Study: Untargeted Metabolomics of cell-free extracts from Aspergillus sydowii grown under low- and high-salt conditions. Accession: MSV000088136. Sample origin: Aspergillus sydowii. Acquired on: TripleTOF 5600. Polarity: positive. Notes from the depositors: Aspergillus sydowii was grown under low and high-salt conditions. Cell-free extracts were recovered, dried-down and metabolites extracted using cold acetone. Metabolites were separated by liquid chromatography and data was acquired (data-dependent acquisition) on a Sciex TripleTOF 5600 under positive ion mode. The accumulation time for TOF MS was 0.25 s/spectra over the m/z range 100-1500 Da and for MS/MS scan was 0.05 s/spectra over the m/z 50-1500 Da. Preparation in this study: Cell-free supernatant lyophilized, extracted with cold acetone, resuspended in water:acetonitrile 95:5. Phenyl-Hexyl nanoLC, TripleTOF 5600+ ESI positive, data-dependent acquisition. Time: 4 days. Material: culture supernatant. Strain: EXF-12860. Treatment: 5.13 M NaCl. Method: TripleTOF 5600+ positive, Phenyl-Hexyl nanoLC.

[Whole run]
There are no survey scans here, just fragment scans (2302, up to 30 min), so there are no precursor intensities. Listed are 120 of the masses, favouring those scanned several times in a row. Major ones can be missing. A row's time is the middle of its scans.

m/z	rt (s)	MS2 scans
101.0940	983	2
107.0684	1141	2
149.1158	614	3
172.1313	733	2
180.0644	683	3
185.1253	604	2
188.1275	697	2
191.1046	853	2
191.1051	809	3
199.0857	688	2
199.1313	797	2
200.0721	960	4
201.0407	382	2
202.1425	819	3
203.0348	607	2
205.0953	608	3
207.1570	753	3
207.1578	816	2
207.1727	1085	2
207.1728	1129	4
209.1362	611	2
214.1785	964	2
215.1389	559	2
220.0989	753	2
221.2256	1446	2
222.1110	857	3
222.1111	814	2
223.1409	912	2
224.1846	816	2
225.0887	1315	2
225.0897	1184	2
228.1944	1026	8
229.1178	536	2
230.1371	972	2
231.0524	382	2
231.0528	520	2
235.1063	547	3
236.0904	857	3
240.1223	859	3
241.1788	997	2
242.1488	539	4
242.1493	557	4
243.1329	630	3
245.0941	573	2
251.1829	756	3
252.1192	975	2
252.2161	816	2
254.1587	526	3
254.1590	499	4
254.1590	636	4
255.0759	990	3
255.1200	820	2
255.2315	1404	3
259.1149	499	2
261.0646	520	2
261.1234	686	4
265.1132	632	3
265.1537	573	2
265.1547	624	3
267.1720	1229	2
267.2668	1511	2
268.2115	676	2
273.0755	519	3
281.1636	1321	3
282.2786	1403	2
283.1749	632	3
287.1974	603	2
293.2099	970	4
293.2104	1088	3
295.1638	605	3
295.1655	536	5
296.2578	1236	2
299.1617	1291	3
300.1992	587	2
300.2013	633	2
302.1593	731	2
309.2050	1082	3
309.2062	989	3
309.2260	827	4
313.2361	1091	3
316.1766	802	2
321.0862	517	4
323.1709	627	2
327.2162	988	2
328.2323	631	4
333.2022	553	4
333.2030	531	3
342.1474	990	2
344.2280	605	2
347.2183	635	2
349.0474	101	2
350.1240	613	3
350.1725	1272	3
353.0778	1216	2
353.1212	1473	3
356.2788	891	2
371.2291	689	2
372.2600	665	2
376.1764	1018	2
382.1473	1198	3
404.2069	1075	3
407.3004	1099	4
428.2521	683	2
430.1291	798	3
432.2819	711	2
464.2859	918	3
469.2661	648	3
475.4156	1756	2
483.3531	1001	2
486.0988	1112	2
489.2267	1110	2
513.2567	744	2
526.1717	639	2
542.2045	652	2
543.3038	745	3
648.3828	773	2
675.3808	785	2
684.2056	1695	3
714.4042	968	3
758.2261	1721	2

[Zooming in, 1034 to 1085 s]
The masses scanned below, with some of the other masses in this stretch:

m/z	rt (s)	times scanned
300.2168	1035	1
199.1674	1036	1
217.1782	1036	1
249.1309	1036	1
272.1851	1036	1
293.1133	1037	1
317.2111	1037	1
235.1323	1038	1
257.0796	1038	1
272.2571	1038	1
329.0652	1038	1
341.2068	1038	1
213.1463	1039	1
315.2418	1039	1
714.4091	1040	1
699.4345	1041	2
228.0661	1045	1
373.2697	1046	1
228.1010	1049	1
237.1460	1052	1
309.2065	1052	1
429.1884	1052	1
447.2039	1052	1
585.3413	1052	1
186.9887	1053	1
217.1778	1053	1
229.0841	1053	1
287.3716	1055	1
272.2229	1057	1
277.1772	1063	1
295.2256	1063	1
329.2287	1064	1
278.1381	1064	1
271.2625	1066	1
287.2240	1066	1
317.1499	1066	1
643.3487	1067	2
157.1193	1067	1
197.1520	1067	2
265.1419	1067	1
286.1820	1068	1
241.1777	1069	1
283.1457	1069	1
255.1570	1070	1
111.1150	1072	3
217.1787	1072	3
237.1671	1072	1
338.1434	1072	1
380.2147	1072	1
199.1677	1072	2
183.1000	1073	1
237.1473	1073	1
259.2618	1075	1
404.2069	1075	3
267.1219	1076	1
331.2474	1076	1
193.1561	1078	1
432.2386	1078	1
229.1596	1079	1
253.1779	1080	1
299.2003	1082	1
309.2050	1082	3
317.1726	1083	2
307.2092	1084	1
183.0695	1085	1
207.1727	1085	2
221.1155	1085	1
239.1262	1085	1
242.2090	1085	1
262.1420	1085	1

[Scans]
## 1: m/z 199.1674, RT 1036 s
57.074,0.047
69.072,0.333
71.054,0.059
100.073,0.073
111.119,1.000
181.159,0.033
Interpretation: Likely formula C12H22O2 ([M+H]+, ion C12H23O2+). (p = 0.76).
Annotated peaks:
111.119 C8H15+
69.072 C5H9+
Structure candidates, most likely first:
0.07 1-Octen-3-yl butyrate, C=CC(CCCCC)OC(=O)CCC as [M+H]+
0.04 CC(C)C(=O)OCC(C)(C)C(O)C(C)C as [M+H-H2O]+
0.89 something else

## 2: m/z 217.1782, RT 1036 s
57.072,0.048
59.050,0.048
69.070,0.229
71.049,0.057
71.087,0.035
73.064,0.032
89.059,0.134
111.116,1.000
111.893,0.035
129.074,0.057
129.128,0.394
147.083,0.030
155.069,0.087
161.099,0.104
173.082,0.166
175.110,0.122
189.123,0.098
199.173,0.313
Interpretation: Likely formula C12H24O3 ([M+H]+, ion C12H25O3+). (p = 0.93).
Annotated peaks:
129.128 C8H17O+
111.116 C8H15+
71.049 C4H7O+
69.070 C5H9+
59.050 C3H7O+
Structure candidates for C12H24O3 [M+H]+, most likely first:
0.19 CC(C)C(=O)OCC(C)(C)C(O)C(C)C
0.03 3-hydroxy-2,4,4-trimethylpentyl 2-methylpropanoate, CC(C)C(=O)OCC(C)C(O)C(C)(C)C
0.03 Propanoic acid, 2-methyl-, 2-ethyl-3-hydroxyhexyl ester, CCCC(O)C(CC)COC(=O)C(C)C
0.75 something else

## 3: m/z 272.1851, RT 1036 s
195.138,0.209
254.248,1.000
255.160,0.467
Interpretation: Likely formula C14H22O4 ([M+NH4]+, ion C14H26NO4+).

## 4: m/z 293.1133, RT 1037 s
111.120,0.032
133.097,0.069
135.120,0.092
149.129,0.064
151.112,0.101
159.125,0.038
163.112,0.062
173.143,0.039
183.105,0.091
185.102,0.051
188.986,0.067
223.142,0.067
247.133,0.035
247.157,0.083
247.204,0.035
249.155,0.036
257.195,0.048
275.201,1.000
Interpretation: Appears at about the same time as scan 3, and the two masses fit one molecule, C14H22O4, as [M+NH4]+ there and [M+K]+ here. So this ion is probably C14H22KO4+.

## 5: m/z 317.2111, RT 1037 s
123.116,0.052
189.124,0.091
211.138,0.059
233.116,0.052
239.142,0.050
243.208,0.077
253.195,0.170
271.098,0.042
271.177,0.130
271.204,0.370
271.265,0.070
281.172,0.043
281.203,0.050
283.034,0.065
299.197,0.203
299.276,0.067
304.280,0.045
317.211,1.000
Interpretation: Likely formula C20H28O3 ([M+H]+, ion C20H29O3+).

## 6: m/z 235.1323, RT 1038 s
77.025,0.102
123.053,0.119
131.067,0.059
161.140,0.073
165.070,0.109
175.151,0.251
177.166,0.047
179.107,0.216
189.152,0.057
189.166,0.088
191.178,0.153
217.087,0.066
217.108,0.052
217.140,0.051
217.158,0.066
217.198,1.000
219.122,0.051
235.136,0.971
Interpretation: The ion is C12H20NaO3+. This ion alone may not settle the call.

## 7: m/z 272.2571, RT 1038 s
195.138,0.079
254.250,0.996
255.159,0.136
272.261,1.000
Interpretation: Ion formula probably C16H34NO2+. (p = 0.89).
Annotated peaks:
272.261 C16H34NO2+ precursor
254.250 C16H32NO+
Structure candidates for C16H33NO2 [M+H]+, most likely first:
0.14 3-dehydrohexadecasphinganine, CCCCCCCCCCCCCC(=O)C(N)CO
0.86 something else

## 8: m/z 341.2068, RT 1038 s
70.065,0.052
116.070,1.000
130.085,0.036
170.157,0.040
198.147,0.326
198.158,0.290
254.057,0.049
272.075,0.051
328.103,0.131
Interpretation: Likely formula C17H28N2O5 ([M+H]+, ion C17H29N2O5+). (p = 0.95). Class: Carboxylic acids and derivatives.
Annotated peaks:
198.147 C11H20NO2+
116.070 C5H10NO2+
70.065 C4H8N+

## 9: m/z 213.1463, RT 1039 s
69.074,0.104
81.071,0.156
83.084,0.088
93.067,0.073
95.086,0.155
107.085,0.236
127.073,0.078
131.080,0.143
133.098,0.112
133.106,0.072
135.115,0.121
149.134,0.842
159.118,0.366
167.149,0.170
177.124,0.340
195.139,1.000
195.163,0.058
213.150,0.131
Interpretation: Likely formula C12H20O3 ([M+H]+, ion C12H21O3+). (p = 0.76).
Annotated peaks:
213.150 C12H21O3+ precursor
195.139 C12H19O2+
159.118 C12H15+
149.134 C11H17+
135.115 C10H15+
107.085 C8H11+
95.086 C7H11+
83.084 C6H11+
81.071 C6H9+

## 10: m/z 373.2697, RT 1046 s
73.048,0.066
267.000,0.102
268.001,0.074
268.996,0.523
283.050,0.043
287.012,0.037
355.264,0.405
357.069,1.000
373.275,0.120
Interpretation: Ion formula probably C24H37O3+. Much of the strong signal is not assigned to this ion.

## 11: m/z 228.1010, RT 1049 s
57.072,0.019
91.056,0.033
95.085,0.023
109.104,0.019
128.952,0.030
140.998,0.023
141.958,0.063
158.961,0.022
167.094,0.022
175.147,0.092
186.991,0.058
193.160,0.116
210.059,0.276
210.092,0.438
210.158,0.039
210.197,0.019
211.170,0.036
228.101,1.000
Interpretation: Ion formula probably C14H14NO2+.

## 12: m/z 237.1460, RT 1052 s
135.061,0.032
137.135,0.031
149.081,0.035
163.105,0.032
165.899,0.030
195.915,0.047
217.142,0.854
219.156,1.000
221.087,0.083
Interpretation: Ion formula probably C12H22NaO3+. This ion alone may not settle the call. Much of the strong signal is not assigned to this ion.

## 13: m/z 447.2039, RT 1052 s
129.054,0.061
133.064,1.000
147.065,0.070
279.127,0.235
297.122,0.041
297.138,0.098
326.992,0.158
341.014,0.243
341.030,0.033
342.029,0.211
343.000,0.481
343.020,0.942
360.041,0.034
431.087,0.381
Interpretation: Ion formula probably C24H31O8+. This scan alone may not settle the call. Much of the strong signal is not assigned to this ion.

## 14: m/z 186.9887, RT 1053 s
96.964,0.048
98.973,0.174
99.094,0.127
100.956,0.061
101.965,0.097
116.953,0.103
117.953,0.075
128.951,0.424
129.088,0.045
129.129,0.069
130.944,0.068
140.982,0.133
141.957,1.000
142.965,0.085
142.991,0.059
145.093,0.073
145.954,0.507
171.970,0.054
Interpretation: Reads as inorganic or metal-containing ion. (p = 0.80)

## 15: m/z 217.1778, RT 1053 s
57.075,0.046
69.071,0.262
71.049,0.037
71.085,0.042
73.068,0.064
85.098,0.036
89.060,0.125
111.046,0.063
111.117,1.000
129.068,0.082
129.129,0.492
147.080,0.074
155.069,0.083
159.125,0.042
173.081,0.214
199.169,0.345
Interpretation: Likely formula C12H24O3 ([M+H]+, ion C12H25O3+). (p = 0.95).
Annotated peaks:
199.169 C12H23O2+
129.129 C8H17O+
111.117 C8H15+
71.085 C5H11+
69.071 C5H9+
Structure candidates for C12H24O3 [M+H]+, most likely first:
0.20 CC(C)C(=O)OCC(C)(C)C(O)C(C)C
0.03 3-hydroxy-2,4,4-trimethylpentyl 2-methylpropanoate, CC(C)C(=O)OCC(C)C(O)C(C)(C)C
0.03 Propanoic acid, 2-methyl-, 2-ethyl-3-hydroxyhexyl ester, CCCC(O)C(CC)COC(=O)C(C)C
0.74 something else

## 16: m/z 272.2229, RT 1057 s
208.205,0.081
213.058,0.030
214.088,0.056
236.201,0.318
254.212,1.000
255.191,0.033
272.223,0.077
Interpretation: Likely formula C15H29NO3 ([M+H]+, ion C15H30NO3+). (p = 0.93).
Annotated peaks:
272.223 C15H30NO3+ precursor
254.212 C15H28NO2+
236.201 C15H26NO+
208.205 C14H26N+

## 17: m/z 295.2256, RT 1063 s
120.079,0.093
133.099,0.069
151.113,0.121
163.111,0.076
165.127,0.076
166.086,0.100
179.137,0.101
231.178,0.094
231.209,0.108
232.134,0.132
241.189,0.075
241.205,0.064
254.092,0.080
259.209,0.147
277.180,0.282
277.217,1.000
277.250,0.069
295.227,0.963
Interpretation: Likely formula C18H30O3 ([M+H]+, ion C18H31O3+). (p = 0.90).
Annotated peaks:
295.227 C18H31O3+ precursor
277.217 C18H29O2+
259.209 C18H27O+
231.209 C17H27+
165.127 C11H17O+
163.111 C11H15O+
151.113 C10H15O+

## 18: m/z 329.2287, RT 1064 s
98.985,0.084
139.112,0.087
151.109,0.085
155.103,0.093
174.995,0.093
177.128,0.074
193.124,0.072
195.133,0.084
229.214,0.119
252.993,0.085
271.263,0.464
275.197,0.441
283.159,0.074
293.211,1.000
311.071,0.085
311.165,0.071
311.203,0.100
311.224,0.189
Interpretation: Ion formula probably C18H33O5+. This scan alone may not settle the call. (p = 0.76).
Annotated peaks:
311.224 C18H31O4+
293.211 C18H29O3+
177.128 C12H17O+
139.112 C9H15O+
Structure candidates, most likely first:
0.22 Phloionic acid, O=C(O)CCCCCCCC(O)C(O)CCCCCCCC(=O)O as [M+H-H2O]+
0.08 Aspicilin, CC1CCCCCCCCCCC(O)C(O)C(O)C=CC(=O)O1 as [M+H]+
0.70 something else

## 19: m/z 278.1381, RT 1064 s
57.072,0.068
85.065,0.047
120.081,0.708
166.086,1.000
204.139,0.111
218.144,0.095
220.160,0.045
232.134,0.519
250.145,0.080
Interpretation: Likely formula C15H19NO4 ([M+H]+, ion C15H20NO4+). (p = 0.95). Class: Carboxylic acids and derivatives.
Annotated peaks:
250.145 C14H20NO3+
232.134 C14H18NO2+
204.139 C13H18NO+
166.086 C9H12NO2+
120.081 C8H10N+
85.065 C5H9O+
Structure candidates for C15H19NO4 [M+H]+, most likely first:
0.07 CC(C)CC(=O)C(=O)NC(Cc1ccccc1)C(=O)O (in silico)
0.05 2-(5-oxohexanoylamino)-3-phenylpropanoic acid, CC(=O)CCCC(=O)NC(Cc1ccccc1)C(=O)O
0.88 something else

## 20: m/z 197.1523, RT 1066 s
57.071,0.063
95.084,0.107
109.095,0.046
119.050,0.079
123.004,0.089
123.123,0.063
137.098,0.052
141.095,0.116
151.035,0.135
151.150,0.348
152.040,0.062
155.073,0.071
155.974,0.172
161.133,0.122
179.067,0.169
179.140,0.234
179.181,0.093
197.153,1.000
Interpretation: Ion formula probably C12H21O2+.

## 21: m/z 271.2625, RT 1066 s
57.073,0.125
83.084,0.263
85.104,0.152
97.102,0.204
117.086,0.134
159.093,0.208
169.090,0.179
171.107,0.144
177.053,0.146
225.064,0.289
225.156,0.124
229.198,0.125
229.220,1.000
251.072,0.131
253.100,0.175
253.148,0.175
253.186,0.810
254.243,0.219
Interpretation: Ion formula probably C17H35O2+.

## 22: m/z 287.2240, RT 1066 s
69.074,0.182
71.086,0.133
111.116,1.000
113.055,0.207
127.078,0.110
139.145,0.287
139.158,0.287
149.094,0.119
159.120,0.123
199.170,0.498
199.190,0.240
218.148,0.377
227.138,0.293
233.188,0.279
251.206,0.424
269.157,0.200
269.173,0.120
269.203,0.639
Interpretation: Ion formula probably C16H31O4+.

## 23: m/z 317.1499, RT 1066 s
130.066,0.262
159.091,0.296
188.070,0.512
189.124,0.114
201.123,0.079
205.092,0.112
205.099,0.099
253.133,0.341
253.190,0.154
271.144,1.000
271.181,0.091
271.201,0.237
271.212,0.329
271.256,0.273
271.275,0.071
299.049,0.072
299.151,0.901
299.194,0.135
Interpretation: Likely formula C17H20N2O4 ([M+H]+, ion C17H21N2O4+). (p = 0.76). Class: Carboxylic acids and derivatives.
Annotated peaks:
271.144 C16H19N2O2+
253.133 C16H17N2O+
205.099 C11H13N2O2+
201.123 C9H17N2O3+
188.070 C11H10NO2+
159.091 C10H11N2+
130.066 C9H8N+

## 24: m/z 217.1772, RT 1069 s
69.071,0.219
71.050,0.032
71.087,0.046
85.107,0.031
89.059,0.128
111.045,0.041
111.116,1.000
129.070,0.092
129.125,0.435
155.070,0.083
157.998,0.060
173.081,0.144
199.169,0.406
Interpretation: Likely formula C12H24O3 ([M+H]+, ion C12H25O3+). (p = 0.94).
Annotated peaks:
199.169 C12H23O2+
111.116 C8H15+
71.087 C5H11+
69.071 C5H9+
Structure candidates for C12H24O3 [M+H]+, most likely first:
0.20 CC(C)C(=O)OCC(C)(C)C(O)C(C)C
0.03 3-hydroxy-2,4,4-trimethylpentyl 2-methylpropanoate, CC(C)C(=O)OCC(C)C(O)C(C)(C)C
0.03 Propanoic acid, 2-methyl-, 2-ethyl-3-hydroxyhexyl ester, CCCC(O)C(CC)COC(=O)C(C)C
0.74 something else

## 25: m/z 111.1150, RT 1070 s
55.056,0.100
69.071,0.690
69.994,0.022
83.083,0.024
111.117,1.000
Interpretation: The ion is C8H15+. (p = 0.99).
Annotated peaks:
111.117 C8H15+ precursor
69.071 C5H9+
55.056 C4H7+

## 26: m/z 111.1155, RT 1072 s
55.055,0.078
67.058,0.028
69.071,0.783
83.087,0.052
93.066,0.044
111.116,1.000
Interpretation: The ion is C8H15+. (p = 0.99).
Annotated peaks:
111.116 C8H15+ precursor
83.087 C6H11+
69.071 C5H9+
55.055 C4H7+

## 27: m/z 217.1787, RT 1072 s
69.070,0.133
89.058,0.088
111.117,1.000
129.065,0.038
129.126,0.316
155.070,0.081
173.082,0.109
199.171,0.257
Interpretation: Likely formula C12H24O3 ([M+H]+, ion C12H25O3+). (p = 0.93).
Annotated peaks:
199.171 C12H23O2+
129.126 C8H17O+
111.117 C8H15+
69.070 C5H9+
Structure candidates for C12H24O3 [M+H]+, most likely first:
0.19 CC(C)C(=O)OCC(C)(C)C(O)C(C)C
0.03 3-hydroxy-2,4,4-trimethylpentyl 2-methylpropanoate, CC(C)C(=O)OCC(C)C(O)C(C)(C)C
0.03 Propanoic acid, 2-methyl-, 2-ethyl-3-hydroxyhexyl ester, CCCC(O)C(CC)COC(=O)C(C)C
0.75 something else

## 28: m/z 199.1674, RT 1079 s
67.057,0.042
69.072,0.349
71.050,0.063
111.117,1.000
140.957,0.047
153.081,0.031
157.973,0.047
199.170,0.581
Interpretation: The ion is C12H23O2+. (p = 1.00).
Annotated peaks:
199.170 C12H23O2+ precursor
111.117 C8H15+
71.050 C4H7O+
69.072 C5H9+

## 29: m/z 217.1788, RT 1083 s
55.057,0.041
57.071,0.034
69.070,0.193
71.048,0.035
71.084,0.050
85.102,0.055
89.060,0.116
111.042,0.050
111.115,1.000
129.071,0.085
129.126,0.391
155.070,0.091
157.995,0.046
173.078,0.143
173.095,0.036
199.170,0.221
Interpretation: Likely formula C12H24O3 ([M+H]+, ion C12H25O3+). (p = 0.94).
Annotated peaks:
199.170 C12H23O2+
129.126 C8H17O+
111.115 C8H15+
85.102 C6H13+
71.084 C5H11+
69.070 C5H9+
Structure candidates for C12H24O3 [M+H]+, most likely first:
0.20 CC(C)C(=O)OCC(C)(C)C(O)C(C)C
0.03 3-hydroxy-2,4,4-trimethylpentyl 2-methylpropanoate, CC(C)C(=O)OCC(C)C(O)C(C)(C)C
0.03 Propanoic acid, 2-methyl-, 2-ethyl-3-hydroxyhexyl ester, CCCC(O)C(CC)COC(=O)C(C)C
0.74 something else

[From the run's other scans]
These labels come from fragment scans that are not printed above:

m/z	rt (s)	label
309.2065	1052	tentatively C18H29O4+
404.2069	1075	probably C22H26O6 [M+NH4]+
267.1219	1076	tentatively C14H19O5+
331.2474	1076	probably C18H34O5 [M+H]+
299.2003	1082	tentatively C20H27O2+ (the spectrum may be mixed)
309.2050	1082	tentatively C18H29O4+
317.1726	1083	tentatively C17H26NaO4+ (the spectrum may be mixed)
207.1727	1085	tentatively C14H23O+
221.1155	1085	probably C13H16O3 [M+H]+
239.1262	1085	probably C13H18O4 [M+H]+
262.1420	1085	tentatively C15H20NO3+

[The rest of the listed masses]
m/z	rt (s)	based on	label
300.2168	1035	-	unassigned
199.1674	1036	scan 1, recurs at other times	probably C12H22O2 [M+H]+ (perhaps background, or a peak's tail)
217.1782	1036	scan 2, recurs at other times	probably C12H24O3 [M+H]+ (perhaps background, or a peak's tail)
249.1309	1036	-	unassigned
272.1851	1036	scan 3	probably C14H22O4 [M+NH4]+
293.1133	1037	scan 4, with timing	probably [M+K]+ of the molecule that gives 272.1851 (C14H22O4)
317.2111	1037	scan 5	probably C20H28O3 [M+H]+
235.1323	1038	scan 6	probably C12H20NaO3+
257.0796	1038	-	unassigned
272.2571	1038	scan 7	tentatively C16H34NO2+
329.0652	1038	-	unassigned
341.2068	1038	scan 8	probably C17H28N2O5 [M+H]+
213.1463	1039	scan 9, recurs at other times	probably C12H20O3 [M+H]+ (perhaps background, or a peak's tail)
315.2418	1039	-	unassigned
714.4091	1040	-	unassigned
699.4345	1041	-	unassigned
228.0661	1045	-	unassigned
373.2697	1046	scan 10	tentatively C24H37O3+ (the spectrum may be mixed)
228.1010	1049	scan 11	tentatively C14H14NO2+
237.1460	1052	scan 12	tentatively C12H22NaO3+ (the spectrum may be mixed)
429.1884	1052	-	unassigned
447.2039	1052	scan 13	tentatively C24H31O8+ (the spectrum may be mixed)
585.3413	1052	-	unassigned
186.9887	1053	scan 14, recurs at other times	probably an inorganic or metal-containing ion (perhaps background, or a peak's tail)
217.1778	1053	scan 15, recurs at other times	probably C12H24O3 [M+H]+ (perhaps background, or a peak's tail)
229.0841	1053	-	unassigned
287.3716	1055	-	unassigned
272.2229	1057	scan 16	probably C15H29NO3 [M+H]+
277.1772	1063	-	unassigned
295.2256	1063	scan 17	probably C18H30O3 [M+H]+
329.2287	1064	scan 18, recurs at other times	tentatively C18H33O5+ (perhaps background, or a peak's tail)
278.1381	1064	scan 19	probably C15H19NO4 [M+H]+
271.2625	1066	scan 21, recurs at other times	tentatively C17H35O2+ (perhaps background, or a peak's tail)
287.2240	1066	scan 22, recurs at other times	tentatively C16H31O4+ (perhaps background, or a peak's tail)
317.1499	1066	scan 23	probably C17H20N2O4 [M+H]+
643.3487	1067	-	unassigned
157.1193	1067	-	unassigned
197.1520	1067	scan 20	tentatively C12H21O2+
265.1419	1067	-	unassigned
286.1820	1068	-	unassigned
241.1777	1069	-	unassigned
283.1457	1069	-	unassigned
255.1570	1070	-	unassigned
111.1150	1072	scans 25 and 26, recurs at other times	C8H15+ (perhaps background, or a peak's tail)
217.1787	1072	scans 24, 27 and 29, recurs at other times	probably C12H24O3 [M+H]+ (perhaps background, or a peak's tail)
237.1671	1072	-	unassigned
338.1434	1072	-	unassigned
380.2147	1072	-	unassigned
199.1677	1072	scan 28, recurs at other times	C12H23O2+ (perhaps background, or a peak's tail)
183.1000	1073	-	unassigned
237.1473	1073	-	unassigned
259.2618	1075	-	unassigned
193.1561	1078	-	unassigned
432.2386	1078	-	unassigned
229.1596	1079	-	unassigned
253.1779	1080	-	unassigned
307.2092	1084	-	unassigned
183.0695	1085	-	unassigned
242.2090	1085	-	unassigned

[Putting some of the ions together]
- At 1036 s, 2 masses probably come from one molecule, C14H22O4: 272.1851 [M+NH4]+ and 293.1133 [M+K]+.